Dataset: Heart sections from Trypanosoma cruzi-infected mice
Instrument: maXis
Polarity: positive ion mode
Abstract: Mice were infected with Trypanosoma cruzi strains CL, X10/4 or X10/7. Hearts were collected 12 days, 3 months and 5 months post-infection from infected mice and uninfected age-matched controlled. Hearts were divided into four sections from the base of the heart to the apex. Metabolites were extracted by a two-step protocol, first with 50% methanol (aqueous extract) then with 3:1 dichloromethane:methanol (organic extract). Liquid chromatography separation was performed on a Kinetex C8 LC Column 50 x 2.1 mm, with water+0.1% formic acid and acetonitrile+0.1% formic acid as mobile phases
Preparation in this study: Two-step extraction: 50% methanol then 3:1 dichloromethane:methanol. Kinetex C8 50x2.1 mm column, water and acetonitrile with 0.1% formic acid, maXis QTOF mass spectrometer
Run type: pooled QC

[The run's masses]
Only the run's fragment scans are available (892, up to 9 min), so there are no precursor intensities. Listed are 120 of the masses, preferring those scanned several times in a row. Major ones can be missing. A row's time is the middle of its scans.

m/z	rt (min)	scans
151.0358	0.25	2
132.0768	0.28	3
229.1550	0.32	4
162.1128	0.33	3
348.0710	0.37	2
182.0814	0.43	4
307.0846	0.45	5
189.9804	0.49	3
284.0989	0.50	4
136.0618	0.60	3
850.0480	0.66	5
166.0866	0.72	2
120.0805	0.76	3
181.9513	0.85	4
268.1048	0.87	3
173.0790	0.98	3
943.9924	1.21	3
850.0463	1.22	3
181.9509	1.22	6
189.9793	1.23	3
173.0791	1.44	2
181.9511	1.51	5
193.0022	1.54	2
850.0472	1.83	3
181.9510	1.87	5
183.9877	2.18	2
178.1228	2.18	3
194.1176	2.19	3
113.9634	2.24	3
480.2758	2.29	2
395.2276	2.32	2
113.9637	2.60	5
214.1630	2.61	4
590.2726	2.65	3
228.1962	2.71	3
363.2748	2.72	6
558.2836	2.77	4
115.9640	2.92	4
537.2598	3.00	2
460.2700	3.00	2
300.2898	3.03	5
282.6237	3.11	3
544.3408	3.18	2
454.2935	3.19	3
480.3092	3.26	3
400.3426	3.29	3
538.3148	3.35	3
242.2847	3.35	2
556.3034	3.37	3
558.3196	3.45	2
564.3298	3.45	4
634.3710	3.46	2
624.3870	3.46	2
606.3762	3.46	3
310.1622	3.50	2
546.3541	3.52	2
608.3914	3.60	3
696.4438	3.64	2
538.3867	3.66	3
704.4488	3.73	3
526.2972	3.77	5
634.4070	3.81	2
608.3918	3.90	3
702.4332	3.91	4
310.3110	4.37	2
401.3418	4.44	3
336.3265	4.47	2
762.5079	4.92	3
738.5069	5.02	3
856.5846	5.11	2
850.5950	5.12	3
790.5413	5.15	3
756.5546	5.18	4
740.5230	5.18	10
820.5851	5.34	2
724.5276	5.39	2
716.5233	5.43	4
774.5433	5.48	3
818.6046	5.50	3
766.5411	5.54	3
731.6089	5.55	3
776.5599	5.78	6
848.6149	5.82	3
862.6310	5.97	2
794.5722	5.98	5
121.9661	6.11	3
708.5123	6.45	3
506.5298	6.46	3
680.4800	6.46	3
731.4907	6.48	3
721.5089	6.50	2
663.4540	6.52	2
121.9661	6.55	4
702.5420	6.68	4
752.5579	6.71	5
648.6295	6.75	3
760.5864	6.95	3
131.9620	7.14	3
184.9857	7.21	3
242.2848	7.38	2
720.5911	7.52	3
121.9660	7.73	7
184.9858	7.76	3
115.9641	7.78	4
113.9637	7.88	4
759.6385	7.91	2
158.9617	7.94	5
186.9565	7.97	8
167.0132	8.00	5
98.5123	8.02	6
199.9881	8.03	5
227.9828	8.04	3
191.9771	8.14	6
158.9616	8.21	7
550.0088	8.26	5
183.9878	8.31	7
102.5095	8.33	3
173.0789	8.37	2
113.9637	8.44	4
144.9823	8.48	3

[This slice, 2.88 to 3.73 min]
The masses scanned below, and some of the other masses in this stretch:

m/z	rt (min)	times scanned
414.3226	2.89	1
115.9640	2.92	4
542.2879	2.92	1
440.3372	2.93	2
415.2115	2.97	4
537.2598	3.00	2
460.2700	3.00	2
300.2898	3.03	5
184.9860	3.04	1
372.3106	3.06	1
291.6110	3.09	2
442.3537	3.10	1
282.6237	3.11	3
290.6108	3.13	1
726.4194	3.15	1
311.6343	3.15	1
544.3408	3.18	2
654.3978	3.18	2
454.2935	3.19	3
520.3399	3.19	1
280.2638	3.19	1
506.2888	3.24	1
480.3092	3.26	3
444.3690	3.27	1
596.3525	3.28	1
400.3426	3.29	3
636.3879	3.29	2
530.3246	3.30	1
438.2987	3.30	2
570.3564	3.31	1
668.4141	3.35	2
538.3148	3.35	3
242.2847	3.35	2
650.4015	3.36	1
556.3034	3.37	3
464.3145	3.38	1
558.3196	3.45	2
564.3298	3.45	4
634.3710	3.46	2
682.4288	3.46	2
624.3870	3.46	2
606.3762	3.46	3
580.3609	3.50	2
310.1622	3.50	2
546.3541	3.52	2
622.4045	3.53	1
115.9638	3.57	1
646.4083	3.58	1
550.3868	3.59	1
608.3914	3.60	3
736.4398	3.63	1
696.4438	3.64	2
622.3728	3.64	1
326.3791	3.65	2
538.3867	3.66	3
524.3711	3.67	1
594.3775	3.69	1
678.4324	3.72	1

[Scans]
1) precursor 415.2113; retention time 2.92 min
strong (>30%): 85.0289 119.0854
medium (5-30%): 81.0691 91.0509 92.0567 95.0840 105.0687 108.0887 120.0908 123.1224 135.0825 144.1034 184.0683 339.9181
The ion is C24H31O6+. Estimated probability 0.98.
Fragment ions:
m/z 119.0854 C9H11+
m/z 85.0289 C4H5O2+
m/z 81.0691 C6H9+

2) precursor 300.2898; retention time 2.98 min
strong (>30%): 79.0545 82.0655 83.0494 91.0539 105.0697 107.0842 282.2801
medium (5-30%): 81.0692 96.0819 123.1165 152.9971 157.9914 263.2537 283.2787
The ion is C18H38NO2+.

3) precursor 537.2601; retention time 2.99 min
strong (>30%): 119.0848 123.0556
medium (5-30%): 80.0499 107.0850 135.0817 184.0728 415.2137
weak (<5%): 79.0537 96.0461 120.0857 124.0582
Small ions: 123.0556 C6H7N2O+, 107.0850 C8H11+, 80.0499 C5H6N+.

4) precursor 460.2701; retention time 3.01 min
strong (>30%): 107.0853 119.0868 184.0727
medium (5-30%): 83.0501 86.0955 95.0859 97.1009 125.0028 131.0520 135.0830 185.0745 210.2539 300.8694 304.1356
Small ions: 107.0853 C8H11+, 97.1009 C7H13+, 95.0859 C7H11+.

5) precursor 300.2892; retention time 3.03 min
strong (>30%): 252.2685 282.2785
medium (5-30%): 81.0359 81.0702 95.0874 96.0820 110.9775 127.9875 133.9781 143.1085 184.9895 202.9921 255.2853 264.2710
The ion is C18H38NO2+. Estimated probability 1.00.
Fragment ions:
m/z 282.2785 C18H36NO+ (H2O lost)
m/z 252.2685 C17H34N+ (CH4O2 lost)
m/z 81.0702 C6H9+

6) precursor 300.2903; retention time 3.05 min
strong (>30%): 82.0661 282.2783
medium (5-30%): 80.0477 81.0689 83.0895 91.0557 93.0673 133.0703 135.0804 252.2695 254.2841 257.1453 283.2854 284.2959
The ion is C18H38NO2+. Estimated probability 1.00.
Fragment ions:
m/z 282.2783 C18H36NO+ (H2O lost)
m/z 254.2841 C17H36N+ (CH2O2 lost)
m/z 252.2695 C17H34N+ (CH4O2 lost)
m/z 82.0661 C5H8N+
m/z 81.0689 C6H9+

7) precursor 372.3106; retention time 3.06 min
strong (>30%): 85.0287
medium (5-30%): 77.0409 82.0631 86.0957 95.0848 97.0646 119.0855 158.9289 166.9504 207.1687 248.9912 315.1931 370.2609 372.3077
Best ion formula, uncertain: C21H42NO4+.

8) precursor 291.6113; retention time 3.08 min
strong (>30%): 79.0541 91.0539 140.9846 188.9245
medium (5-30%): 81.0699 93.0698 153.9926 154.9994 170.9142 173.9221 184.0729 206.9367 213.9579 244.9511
Small ions: 91.0539 C7H7+, 81.0699 C6H9+, 79.0541 C6H7+. Commonly read as 91.0539 (benzyl or tropylium), though other structures fit.

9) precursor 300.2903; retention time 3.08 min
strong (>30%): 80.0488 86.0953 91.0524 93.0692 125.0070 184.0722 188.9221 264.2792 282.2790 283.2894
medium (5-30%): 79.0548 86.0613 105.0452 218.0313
Losses from the precursor: H2O to 282.2790. Small ions: 93.0692 C7H9+, 80.0488 C5H6N+, 79.0548 C6H7+.

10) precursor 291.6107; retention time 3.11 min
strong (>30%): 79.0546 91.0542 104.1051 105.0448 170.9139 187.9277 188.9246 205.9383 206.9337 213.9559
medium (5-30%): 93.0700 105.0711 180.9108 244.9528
Small ions: 91.0542 C7H7+, 79.0546 C6H7+. Commonly read as 91.0542 (benzyl or tropylium), though other structures fit.

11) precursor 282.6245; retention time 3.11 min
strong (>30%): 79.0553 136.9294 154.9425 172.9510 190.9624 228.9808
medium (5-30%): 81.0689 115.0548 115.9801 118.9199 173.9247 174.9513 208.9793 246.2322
Unassigned.

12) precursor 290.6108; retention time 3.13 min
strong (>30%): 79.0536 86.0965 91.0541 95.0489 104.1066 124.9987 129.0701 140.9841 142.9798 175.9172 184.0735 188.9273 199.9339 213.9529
Small ions: 86.0965 C5H12N+, 79.0536 C6H7+.

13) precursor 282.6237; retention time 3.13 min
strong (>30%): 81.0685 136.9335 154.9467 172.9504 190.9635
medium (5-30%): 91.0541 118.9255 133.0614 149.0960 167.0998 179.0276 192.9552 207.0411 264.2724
Not annotated.

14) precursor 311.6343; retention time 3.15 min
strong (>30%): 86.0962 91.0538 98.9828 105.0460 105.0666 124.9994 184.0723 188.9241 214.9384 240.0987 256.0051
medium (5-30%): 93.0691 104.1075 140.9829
Small ions: 104.1075 C5H14NO+, 91.0538 C7H7+, 86.0962 C5H12N+. Commonly read as 104.1075 (choline), 91.0538 (benzyl or tropylium), though other structures fit.

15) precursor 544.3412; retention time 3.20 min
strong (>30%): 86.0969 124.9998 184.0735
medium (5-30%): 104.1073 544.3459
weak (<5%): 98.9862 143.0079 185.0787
lysophosphatidylcholine; LPC 20:4; C28H50NO7P; [M+H]+.
Fragment ions:
m/z 544.3459 C28H51NO7P+ (precursor)
m/z 104.1073 C5H14NO+
m/z 86.0969 C5H12N+

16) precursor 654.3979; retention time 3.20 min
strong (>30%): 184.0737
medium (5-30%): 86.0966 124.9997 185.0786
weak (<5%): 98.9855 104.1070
The ion is C31H61NO11P+. This ion alone may not settle the call. Estimated probability 0.91.
Fragment ions:
m/z 86.0966 C5H12N+

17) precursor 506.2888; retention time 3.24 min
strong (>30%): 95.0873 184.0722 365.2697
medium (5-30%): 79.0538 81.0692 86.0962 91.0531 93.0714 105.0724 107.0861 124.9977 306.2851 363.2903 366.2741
Losses from the precursor: C2H8NO4P to 365.2697. Small ions: 107.0861 C8H11+, 86.0962 C5H12N+, 81.0692 C6H9+, 79.0538 C6H7+.

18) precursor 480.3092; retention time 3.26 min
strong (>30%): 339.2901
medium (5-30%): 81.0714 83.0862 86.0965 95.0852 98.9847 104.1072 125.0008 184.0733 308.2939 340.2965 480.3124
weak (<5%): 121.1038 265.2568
The ion is C23H47NO7P+. Estimated probability 1.00.
Fragment ions:
m/z 480.3124 C23H47NO7P+ (precursor)
m/z 339.2901 C21H39O3+ (C2H8NO4P lost)
m/z 308.2939 C20H38NO+ (C3H9O6P lost)
m/z 104.1072 C5H14NO+
m/z 98.9847 H4O4P+
m/z 95.0852 C7H11+
m/z 86.0965 C5H12N+
m/z 83.0862 C6H11+

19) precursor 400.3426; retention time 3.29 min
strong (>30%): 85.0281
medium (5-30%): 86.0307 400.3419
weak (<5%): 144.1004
The ion is C23H46NO4+. Estimated probability 1.00.
Fragment ions:
m/z 400.3419 C23H46NO4+ (precursor)
m/z 85.0281 C4H5O2+

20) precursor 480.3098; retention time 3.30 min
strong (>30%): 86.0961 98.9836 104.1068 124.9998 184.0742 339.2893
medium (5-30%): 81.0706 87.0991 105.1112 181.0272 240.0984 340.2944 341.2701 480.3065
The ion is C23H47NO7P+. Estimated probability 1.00.
Fragment ions:
m/z 480.3065 C23H47NO7P+ (precursor)
m/z 341.2701 C20H37O4+ (C3H10NO3P lost)
m/z 339.2893 C21H39O3+ (C2H8NO4P lost)
m/z 240.0984 C8H19NO5P+
m/z 104.1068 C5H14NO+
m/z 98.9836 H4O4P+
m/z 86.0961 C5H12N+
m/z 81.0706 C6H9+

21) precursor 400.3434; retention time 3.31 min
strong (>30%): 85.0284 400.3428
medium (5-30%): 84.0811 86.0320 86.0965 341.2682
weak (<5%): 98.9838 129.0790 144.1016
Fragments are those of a acylcarnitine. Mass fits CAR 16:0, C23H45NO4, as [M+H]+. Branching and the place of the chain on the backbone are not determined.
Fragment ions:
m/z 400.3428 C23H46NO4+ (precursor)
m/z 341.2682 C20H37O4+ (C3H9N lost)
m/z 144.1016 C7H14NO2+
m/z 86.0965 C5H12N+
m/z 85.0284 C4H5O2+
m/z 84.0811 C5H10N+

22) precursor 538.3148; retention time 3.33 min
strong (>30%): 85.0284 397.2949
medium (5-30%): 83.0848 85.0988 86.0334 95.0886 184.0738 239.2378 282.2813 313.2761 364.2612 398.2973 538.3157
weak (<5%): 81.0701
The ion is C25H49NO9P+. Estimated probability 0.95. Likely class: Glycerophospholipids.
Fragment ions:
m/z 538.3157 C25H49NO9P+ (precursor)
m/z 397.2949 C23H41O5+ (C2H8NO4P lost)
m/z 364.2612 C18H39NO4P+ (C7H10O5 lost)
m/z 239.2378 C16H31O+
m/z 85.0284 C4H5O2+
m/z 83.0848 C6H11+
m/z 81.0701 C6H9+

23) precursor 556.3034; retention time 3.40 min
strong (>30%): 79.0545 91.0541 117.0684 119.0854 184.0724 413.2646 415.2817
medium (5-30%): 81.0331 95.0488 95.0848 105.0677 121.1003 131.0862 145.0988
The ion is C28H47NO8P+. Estimated probability 0.97.
Fragment ions:
m/z 413.2646 C19H42O7P+ (C9H5NO lost)
m/z 131.0862 C10H11+
m/z 121.1003 C9H13+
m/z 119.0854 C9H11+
m/z 95.0848 C7H11+
m/z 95.0488 C6H7O+
m/z 91.0541 C7H7+
m/z 81.0331 C5H5O+
m/z 79.0545 C6H7+

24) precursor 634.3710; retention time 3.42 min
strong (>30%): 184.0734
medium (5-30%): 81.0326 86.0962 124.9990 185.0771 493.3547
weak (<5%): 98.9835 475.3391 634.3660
The ion is C31H57NO10P+. Estimated probability 0.98.
Fragment ions:
m/z 634.3660 C31H57NO10P+ (precursor)
m/z 493.3547 C29H49O6+ (C2H8NO4P lost)
m/z 86.0962 C5H12N+
m/z 81.0326 C5H5O+

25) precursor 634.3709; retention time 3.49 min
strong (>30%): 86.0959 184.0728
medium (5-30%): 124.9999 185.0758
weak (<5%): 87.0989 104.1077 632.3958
C31H57NO10P+; most likely C31H56NO10P as [M+H]+. No structure assigned. Estimated probability 0.71. Likely class: Glycerophospholipids.
Fragment ions:
m/z 86.0959 C5H12N+

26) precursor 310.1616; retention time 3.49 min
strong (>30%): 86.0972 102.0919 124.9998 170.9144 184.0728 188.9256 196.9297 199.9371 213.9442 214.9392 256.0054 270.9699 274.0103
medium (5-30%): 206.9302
Small ions: 102.0919 C5H12NO+, 86.0972 C5H12N+.

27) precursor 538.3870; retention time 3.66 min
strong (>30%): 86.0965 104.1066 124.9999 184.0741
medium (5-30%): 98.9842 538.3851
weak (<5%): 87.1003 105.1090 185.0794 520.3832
Fragments are those of a lysophosphatidylcholine. Mass fits LPC 19:0, C27H56NO7P, as [M+H]+. The spectrum gives chain length, not branching or attachment site.
Fragment ions:
m/z 538.3851 C27H57NO7P+ (precursor)
m/z 104.1066 C5H14NO+
m/z 98.9842 H4O4P+
m/z 86.0965 C5H12N+

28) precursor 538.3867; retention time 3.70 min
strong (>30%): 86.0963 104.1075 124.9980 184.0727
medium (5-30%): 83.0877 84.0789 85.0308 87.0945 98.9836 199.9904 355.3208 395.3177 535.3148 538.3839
lysophosphatidylcholine; LPC 19:0; C27H56NO7P; [M+H]+.
Fragment ions:
m/z 538.3839 C27H57NO7P+ (precursor)
m/z 355.3208 C22H43O3+ (C5H14NO4P lost)
m/z 104.1075 C5H14NO+
m/z 98.9836 H4O4P+
m/z 86.0963 C5H12N+

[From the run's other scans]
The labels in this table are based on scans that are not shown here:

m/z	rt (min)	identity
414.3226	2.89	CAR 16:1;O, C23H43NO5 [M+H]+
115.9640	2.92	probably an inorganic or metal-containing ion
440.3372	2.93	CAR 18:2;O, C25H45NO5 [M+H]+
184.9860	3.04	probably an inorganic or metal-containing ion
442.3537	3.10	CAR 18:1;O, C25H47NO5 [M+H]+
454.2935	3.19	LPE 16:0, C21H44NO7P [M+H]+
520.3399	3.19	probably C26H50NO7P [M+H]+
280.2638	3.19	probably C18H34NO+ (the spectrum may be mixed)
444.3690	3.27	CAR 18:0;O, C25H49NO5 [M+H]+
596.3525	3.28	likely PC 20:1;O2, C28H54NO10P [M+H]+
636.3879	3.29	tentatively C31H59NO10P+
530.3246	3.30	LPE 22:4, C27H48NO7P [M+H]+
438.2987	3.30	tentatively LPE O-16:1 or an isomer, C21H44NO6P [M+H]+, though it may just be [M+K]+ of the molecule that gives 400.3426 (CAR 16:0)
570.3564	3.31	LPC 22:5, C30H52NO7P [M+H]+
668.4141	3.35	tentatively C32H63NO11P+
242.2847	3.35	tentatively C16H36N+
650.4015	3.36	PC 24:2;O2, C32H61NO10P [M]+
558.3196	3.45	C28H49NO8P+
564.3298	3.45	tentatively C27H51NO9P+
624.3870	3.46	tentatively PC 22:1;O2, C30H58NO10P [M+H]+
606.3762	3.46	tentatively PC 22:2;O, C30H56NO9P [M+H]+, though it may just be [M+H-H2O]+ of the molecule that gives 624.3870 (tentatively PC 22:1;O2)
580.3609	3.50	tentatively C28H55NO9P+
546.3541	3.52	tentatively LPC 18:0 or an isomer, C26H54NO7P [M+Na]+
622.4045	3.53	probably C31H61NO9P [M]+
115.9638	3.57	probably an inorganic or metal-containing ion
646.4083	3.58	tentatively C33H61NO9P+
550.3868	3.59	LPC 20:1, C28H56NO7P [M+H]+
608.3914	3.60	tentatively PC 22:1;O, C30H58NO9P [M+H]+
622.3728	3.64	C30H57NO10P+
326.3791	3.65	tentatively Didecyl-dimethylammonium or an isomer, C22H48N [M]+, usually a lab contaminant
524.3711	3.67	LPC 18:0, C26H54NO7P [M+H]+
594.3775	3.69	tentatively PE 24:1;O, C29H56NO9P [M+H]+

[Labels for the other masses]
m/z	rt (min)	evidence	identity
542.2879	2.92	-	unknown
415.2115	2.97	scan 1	C24H31O6+
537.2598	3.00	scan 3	unknown
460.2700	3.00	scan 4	unknown
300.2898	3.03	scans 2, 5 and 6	probably C18H38NO2+
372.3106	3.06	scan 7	tentatively C21H42NO4+
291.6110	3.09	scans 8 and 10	unknown
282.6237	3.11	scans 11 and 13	unknown
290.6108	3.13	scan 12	unknown
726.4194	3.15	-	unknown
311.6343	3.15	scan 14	unknown
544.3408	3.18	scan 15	LPC 20:4, C28H50NO7P [M+H]+
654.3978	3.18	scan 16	probably C31H61NO11P+
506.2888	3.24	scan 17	unknown
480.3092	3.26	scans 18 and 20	C23H47NO7P+
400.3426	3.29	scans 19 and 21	CAR 16:0, C23H45NO4 [M+H]+
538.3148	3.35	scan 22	C25H49NO9P+
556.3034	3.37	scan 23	C28H47NO8P+
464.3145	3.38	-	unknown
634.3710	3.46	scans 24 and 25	probably C31H56NO10P [M+H]+
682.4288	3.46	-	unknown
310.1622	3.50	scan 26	unknown
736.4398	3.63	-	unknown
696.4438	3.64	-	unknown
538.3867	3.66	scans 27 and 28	LPC 19:0, C27H56NO7P [M+H]+
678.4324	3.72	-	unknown